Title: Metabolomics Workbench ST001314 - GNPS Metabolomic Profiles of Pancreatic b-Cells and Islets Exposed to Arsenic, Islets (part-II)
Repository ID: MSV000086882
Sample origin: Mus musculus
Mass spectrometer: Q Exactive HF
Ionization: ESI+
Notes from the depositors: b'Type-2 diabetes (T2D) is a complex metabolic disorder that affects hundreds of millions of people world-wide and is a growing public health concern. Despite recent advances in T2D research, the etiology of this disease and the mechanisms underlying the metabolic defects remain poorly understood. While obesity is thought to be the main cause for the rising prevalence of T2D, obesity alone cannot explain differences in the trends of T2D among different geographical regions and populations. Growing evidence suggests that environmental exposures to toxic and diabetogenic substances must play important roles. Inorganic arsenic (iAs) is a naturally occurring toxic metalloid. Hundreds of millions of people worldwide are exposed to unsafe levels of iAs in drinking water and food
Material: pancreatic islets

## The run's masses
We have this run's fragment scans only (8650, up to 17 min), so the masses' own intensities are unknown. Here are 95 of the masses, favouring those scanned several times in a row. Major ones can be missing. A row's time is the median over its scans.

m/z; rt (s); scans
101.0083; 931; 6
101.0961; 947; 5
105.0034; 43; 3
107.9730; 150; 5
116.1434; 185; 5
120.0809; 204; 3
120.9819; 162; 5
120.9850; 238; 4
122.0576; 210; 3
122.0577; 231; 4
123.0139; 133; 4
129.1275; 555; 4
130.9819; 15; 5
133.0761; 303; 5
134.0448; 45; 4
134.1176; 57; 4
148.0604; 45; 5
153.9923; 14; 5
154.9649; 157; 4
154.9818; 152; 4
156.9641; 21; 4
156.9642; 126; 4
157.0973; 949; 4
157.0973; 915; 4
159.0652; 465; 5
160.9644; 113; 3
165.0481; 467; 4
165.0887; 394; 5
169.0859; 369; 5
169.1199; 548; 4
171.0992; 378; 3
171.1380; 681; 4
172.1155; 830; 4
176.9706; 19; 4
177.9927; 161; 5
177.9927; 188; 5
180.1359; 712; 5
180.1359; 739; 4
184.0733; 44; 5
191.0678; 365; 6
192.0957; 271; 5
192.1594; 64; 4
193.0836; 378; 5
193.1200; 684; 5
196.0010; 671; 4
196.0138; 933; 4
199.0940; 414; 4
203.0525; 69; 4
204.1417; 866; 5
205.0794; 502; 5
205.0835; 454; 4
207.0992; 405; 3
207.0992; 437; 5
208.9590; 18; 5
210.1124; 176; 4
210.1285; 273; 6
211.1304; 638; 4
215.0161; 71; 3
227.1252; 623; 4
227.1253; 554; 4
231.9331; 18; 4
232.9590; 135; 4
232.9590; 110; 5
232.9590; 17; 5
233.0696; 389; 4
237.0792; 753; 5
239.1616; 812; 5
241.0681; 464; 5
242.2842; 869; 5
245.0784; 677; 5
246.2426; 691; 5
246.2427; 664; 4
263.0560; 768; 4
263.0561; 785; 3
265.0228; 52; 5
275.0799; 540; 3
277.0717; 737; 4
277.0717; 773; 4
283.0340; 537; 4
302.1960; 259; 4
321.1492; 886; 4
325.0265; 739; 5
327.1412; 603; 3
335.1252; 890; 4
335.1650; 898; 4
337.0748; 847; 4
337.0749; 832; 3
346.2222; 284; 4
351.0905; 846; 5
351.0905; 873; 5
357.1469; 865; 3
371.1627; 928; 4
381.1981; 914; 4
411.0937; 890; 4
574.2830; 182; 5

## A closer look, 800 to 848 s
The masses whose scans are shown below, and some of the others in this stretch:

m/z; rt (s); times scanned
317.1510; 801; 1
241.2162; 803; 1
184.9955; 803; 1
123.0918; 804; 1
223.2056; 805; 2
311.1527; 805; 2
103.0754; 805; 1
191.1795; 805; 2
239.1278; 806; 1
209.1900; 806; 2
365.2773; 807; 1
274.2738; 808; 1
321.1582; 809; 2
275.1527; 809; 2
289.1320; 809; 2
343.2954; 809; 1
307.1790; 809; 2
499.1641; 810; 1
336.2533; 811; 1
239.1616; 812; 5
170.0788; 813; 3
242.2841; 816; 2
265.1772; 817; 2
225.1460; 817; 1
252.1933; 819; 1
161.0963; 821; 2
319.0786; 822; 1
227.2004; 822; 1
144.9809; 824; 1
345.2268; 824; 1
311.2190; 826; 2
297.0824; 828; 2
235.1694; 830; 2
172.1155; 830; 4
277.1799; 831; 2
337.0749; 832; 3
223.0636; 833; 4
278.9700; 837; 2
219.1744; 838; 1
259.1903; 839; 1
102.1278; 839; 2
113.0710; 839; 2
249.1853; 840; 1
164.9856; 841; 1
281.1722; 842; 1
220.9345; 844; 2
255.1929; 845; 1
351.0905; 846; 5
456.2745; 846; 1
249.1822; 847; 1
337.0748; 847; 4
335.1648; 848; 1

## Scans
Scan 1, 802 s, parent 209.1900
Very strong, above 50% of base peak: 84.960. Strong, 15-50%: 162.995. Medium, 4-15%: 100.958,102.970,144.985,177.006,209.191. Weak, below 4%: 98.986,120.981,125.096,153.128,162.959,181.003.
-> The ion is C14H25O+. This scan alone may not settle the call. Much of the strong signal is not assigned to this ion.

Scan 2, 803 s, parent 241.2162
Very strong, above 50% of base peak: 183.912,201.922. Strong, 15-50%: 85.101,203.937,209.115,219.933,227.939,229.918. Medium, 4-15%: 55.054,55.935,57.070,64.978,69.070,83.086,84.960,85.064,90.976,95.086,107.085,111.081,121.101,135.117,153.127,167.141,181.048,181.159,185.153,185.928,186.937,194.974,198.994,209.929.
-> The ion is C15H29O2+. This scan alone may not settle the call. Much of the strong signal is not assigned to this ion.

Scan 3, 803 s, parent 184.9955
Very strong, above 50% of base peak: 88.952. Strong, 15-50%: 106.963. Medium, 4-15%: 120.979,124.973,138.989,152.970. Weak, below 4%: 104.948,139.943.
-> Likely inorganic or metal-containing ion.

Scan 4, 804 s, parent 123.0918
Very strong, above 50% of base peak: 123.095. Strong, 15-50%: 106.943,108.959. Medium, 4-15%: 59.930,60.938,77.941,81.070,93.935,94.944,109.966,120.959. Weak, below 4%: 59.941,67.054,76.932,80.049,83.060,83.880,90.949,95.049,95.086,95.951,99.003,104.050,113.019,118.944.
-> Formula: undetermined. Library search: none.

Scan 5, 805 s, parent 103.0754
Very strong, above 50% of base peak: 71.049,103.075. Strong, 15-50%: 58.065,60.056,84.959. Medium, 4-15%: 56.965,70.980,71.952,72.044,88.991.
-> C5H11O2+; most likely C5H10O2 as [M+H]+. No structure assigned.

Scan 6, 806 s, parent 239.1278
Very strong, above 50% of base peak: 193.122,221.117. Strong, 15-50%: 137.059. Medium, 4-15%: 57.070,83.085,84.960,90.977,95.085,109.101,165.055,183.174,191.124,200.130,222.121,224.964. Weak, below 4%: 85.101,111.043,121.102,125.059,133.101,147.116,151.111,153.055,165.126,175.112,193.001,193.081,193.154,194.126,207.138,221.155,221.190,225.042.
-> C13H19O4+; most likely C13H18O4 as [M+H]+. No structure assigned.
Peaks:
- m/z 221.117 C13H17O3+ (loss of H2O)
- m/z 193.122 C12H17O2+ (loss of CH2O2)
- m/z 165.055 C9H9O3+ (loss of C4H10O)
- m/z 137.059 C8H9O2+
- m/z 109.101 C8H13+
- m/z 95.085 C7H11+
- m/z 83.085 C6H11+
- m/z 57.070 C4H9+

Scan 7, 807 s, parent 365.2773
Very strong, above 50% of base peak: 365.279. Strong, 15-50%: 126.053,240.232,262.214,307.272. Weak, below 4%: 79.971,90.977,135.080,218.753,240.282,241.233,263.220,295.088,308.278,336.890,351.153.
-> Lauramidopropyl betaine, CCCCCCCCCCCC(=O)NCCC[N+](C)(C)CC(=O)[O-] or a close isomer (C19H38N2O3, [M+Na]+). Class: Carboxylic acids and derivatives.
Peaks:
- m/z 365.279 precursor
- m/z 307.272 C17H36N2NaO+ (loss of C2H2O2)
- m/z 262.214 C15H29NNaO+
- m/z 240.232 C15H30NO+
- m/z 126.053 C4H9NNaO2+

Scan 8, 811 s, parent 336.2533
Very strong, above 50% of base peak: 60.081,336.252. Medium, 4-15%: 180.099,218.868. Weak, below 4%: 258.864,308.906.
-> The ion is C20H34NO3+.
Peaks:
- m/z 336.252 precursor
- m/z 60.081 C3H10N+

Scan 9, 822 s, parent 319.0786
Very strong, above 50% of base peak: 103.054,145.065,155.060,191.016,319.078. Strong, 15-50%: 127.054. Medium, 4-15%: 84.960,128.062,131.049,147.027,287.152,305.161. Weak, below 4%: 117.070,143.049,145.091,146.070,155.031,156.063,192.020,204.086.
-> C20H15O2S+; most likely C20H14O2S as [M+H]+. No structure assigned. Class: Naphthalenes.
Peaks:
- m/z 319.078 precursor
- m/z 191.016 C10H7O2S+
- m/z 147.027 C9H7S+
- m/z 145.065 C10H9O+
- m/z 131.049 C9H7O+
- m/z 128.062 C10H8+•
- m/z 127.054 C10H7+
- m/z 103.054 C8H7+
Possible structures for C20H14O2S [M+H]+ (probability):
- 0.24 2-naphthalen-2-ylsulfonylnaphthalene, O=S(=O)(c1ccc2ccccc2c1)c1ccc2ccccc2c1
- 0.12 2-naphthalen-1-ylsulfonylnaphthalene, O=S(=O)(c1ccc2ccccc2c1)c1cccc2ccccc12
- 0.07 1-naphthalen-1-ylsulfonylnaphthalene, O=S(=O)(c1cccc2ccccc12)c1cccc2ccccc12
- 0.57 other

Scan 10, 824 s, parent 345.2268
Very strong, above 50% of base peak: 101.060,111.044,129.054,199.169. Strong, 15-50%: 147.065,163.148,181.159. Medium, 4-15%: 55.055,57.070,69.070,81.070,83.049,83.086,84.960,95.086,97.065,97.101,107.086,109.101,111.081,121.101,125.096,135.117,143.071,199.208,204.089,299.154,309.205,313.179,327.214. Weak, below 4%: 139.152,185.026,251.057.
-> C18H33O6+; most likely C18H32O6 as [M+H]+. No structure assigned.
Peaks:
- m/z 309.205 C18H29O4+ (loss of 2 H2O)
- m/z 199.169 C12H23O2+
- m/z 181.159 C12H21O+
- m/z 163.148 C12H19+
- m/z 147.065 C6H11O4+
- m/z 143.071 C7H11O3+
- m/z 135.117 C10H15+
- m/z 129.054 C6H9O3+
- m/z 125.096 C8H13O+
- m/z 121.101 C9H13+
- m/z 111.081 C7H11O+
- m/z 111.044 C6H7O2+
- m/z 109.101 C8H13+
- m/z 107.086 C8H11+
- m/z 101.060 C5H9O2+
- m/z 97.101 C7H13+
- m/z 97.065 C6H9O+
- m/z 95.086 C7H11+
- m/z 83.086 C6H11+
- m/z 83.049 C5H7O+
- m/z 81.070 C6H9+
- m/z 69.070 C5H9+
- m/z 57.070 C4H9+
- m/z 55.055 C4H7+
Possible structures for C18H32O6 [M+H]+ (probability):
- 0.12 O=C(O)CCCCCCCCCCCOC(=O)CCCCC(=O)O (in silico)
- 0.88 other

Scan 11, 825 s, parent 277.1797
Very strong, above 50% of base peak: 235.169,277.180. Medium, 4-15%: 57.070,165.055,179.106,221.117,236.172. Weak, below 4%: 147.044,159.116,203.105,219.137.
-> The ion is C17H25O3+.
Peaks:
- m/z 277.180 precursor
- m/z 235.169 C15H23O2+ (loss of C2H2O)
- m/z 221.117 C13H17O3+ (loss of C4H8)
- m/z 179.106 C11H15O2+ (loss of C6H10O)
- m/z 165.055 C9H9O3+
- m/z 147.044 C9H7O2+
- m/z 57.070 C4H9+
Possible structures for C17H24O3 [M+H]+ (probability):
- 0.26 CC(=O)OC=C1C=C(C(C)(C)C)C(=O)C(C(C)(C)C)=C1
- 0.03 (3,6-ditert-butyl-2-formylphenyl) acetate, CC(=O)Oc1c(C(C)(C)C)ccc(C(C)(C)C)c1C=O
- 0.71 other

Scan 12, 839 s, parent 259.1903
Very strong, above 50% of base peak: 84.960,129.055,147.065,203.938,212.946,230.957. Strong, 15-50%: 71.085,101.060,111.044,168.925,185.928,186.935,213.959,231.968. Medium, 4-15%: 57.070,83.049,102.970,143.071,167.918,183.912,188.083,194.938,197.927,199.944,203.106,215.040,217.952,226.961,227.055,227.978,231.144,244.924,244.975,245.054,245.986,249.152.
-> C14H27O4+; most likely C14H26O4 as [M+H]+. No structure assigned. Much of the strong signal is not assigned to this ion.

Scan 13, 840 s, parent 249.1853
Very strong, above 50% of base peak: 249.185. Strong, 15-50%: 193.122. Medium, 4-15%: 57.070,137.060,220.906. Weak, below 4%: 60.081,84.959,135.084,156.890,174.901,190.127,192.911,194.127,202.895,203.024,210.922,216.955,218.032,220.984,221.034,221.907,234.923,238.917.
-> [M+H]+ of C16H24O2; best candidate, uncertain: 3',5'-Bis(tert-butyl)-4'-hydroxyacetophenone, CC(=O)c1cc(C(C)(C)C)c(O)c(C(C)(C)C)c1.
Peaks:
- m/z 249.185 precursor
- m/z 193.122 C12H17O2+ (loss of C4H8)
- m/z 137.060 C8H9O2+
- m/z 57.070 C4H9+
Possible structures for C16H24O2 [M+H]+ (probability):
- 0.70 3',5'-Bis(tert-butyl)-4'-hydroxyacetophenone, CC(=O)c1cc(C(C)(C)C)c(O)c(C(C)(C)C)c1
- 0.30 other

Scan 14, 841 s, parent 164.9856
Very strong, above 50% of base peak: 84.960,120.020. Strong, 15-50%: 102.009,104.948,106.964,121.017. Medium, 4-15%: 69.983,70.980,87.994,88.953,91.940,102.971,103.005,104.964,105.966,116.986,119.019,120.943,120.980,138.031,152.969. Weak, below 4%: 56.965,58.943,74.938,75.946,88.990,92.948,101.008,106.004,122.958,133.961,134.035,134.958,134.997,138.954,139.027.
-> Likely inorganic or metal-containing ion.

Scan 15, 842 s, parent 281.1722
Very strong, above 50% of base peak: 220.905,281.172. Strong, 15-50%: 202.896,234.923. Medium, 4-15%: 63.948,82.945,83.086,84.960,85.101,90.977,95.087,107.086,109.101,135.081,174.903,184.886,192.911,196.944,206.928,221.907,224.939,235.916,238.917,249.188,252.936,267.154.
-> Elutes with scan 12, and together they fit one molecule, C14H26O4, as [M+H]+ there and [M+Na]+ here. So this ion is probably C14H26NaO4+.

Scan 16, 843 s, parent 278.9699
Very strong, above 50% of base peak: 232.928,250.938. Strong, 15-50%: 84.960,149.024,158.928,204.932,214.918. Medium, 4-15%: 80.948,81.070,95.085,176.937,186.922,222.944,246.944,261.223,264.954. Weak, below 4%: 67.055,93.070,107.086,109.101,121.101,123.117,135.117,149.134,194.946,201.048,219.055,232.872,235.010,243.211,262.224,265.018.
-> Likely inorganic or metal-containing ion.

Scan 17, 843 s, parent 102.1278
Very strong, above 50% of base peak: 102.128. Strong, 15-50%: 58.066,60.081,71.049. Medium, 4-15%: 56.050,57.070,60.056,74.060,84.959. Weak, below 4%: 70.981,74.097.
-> The ion is C6H16N+.

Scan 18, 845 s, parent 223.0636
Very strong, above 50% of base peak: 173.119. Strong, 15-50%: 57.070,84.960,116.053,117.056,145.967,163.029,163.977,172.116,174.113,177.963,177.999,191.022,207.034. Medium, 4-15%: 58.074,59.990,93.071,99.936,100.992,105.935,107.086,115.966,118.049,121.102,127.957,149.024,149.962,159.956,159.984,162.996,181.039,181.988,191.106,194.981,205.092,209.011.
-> Formula: undetermined. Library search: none.

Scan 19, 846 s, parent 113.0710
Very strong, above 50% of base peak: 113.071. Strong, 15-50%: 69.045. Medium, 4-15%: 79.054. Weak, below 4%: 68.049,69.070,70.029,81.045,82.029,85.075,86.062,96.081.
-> [M+H]+ of C5H8N2O; best candidate, uncertain: OCCn1ccnc1.
Peaks:
- m/z 113.071 precursor
- m/z 85.075 C4H9N2+ (loss of CO)
- m/z 82.029 C4H4NO+ (loss of CH5N)
- m/z 81.045 C4H5N2+ (loss of CH4O)
- m/z 70.029 C3H4NO+ (loss of C2H5N)
- m/z 69.045 C3H5N2+ (loss of C2H4O)
- m/z 68.049 C4H6N+ (loss of CH3NO)
Possible structures for C5H8N2O [M+H]+ (probability):
- 0.59 OCCn1ccnc1
- 0.41 other

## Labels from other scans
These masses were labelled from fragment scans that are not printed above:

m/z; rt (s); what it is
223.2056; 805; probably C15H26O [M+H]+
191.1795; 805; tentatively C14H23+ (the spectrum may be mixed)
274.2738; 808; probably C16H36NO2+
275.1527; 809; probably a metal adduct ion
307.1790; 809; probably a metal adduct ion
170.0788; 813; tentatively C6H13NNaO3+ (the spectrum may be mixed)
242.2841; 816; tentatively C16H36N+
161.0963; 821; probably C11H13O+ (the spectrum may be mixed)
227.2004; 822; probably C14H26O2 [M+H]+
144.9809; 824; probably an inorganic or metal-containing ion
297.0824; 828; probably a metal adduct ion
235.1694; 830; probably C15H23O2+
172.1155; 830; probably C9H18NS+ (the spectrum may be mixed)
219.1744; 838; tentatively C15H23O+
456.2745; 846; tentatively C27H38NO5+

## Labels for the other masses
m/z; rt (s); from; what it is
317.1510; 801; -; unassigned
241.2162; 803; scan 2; probably C15H29O2+ (the spectrum may be mixed)
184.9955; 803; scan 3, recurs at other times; probably an inorganic or metal-containing ion (perhaps background, or a peak's tail)
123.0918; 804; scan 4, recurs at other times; unassigned (perhaps background, or a peak's tail)
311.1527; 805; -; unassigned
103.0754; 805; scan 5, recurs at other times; probably C5H10O2 [M+H]+ (perhaps background, or a peak's tail)
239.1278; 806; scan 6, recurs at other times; probably C13H18O4 [M+H]+ (perhaps background, or a peak's tail)
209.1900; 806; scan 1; probably C14H25O+ (the spectrum may be mixed)
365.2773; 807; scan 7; Lauramidopropyl betaine or an isomer, C19H38N2O3 [M+Na]+, usually a lab contaminant
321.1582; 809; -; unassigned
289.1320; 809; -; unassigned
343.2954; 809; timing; probably [M+H]+ of the molecule that gives 365.2773 (Lauramidopropyl betaine or an isomer), usually a lab contaminant
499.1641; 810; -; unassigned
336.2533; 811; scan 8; C20H34NO3+
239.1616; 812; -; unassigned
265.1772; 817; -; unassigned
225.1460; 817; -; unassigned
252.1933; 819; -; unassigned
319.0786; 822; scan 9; probably C20H14O2S [M+H]+
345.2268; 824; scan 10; probably C18H32O6 [M+H]+
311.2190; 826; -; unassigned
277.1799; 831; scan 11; C17H25O3+
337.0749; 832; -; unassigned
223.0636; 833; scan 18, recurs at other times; unassigned (perhaps background, or a peak's tail)
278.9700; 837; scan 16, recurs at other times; probably an inorganic or metal-containing ion (perhaps background, or a peak's tail)
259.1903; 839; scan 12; probably C14H26O4 [M+H]+ (the spectrum may be mixed)
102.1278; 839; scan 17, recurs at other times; probably C6H16N+ (perhaps background, or a peak's tail)
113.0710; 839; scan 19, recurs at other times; tentatively OCCn1ccnc1, C5H8N2O [M+H]+ (perhaps background, or a peak's tail)
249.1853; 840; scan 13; tentatively 3',5'-Bis(tert-butyl)-4'-hydroxyacetophenone, C16H24O2 [M+H]+, usually a lab contaminant
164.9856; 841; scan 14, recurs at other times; probably an inorganic or metal-containing ion (perhaps background, or a peak's tail)
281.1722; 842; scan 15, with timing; probably [M+Na]+ of the molecule that gives 259.1903 (C14H26O4)
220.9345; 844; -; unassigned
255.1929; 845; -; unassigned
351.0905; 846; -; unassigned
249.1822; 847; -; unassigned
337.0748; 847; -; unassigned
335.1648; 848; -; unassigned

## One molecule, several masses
- At 807 s, 2 masses probably come from one molecule, Lauramidopropyl betaine or an isomer (C19H38N2O3), usually a lab contaminant: 365.2773 [M+Na]+ and 343.2954 [M+H]+.
- At 839 s, 2 masses probably come from one molecule, C14H26O4: 259.1903 [M+H]+ and 281.1722 [M+Na]+.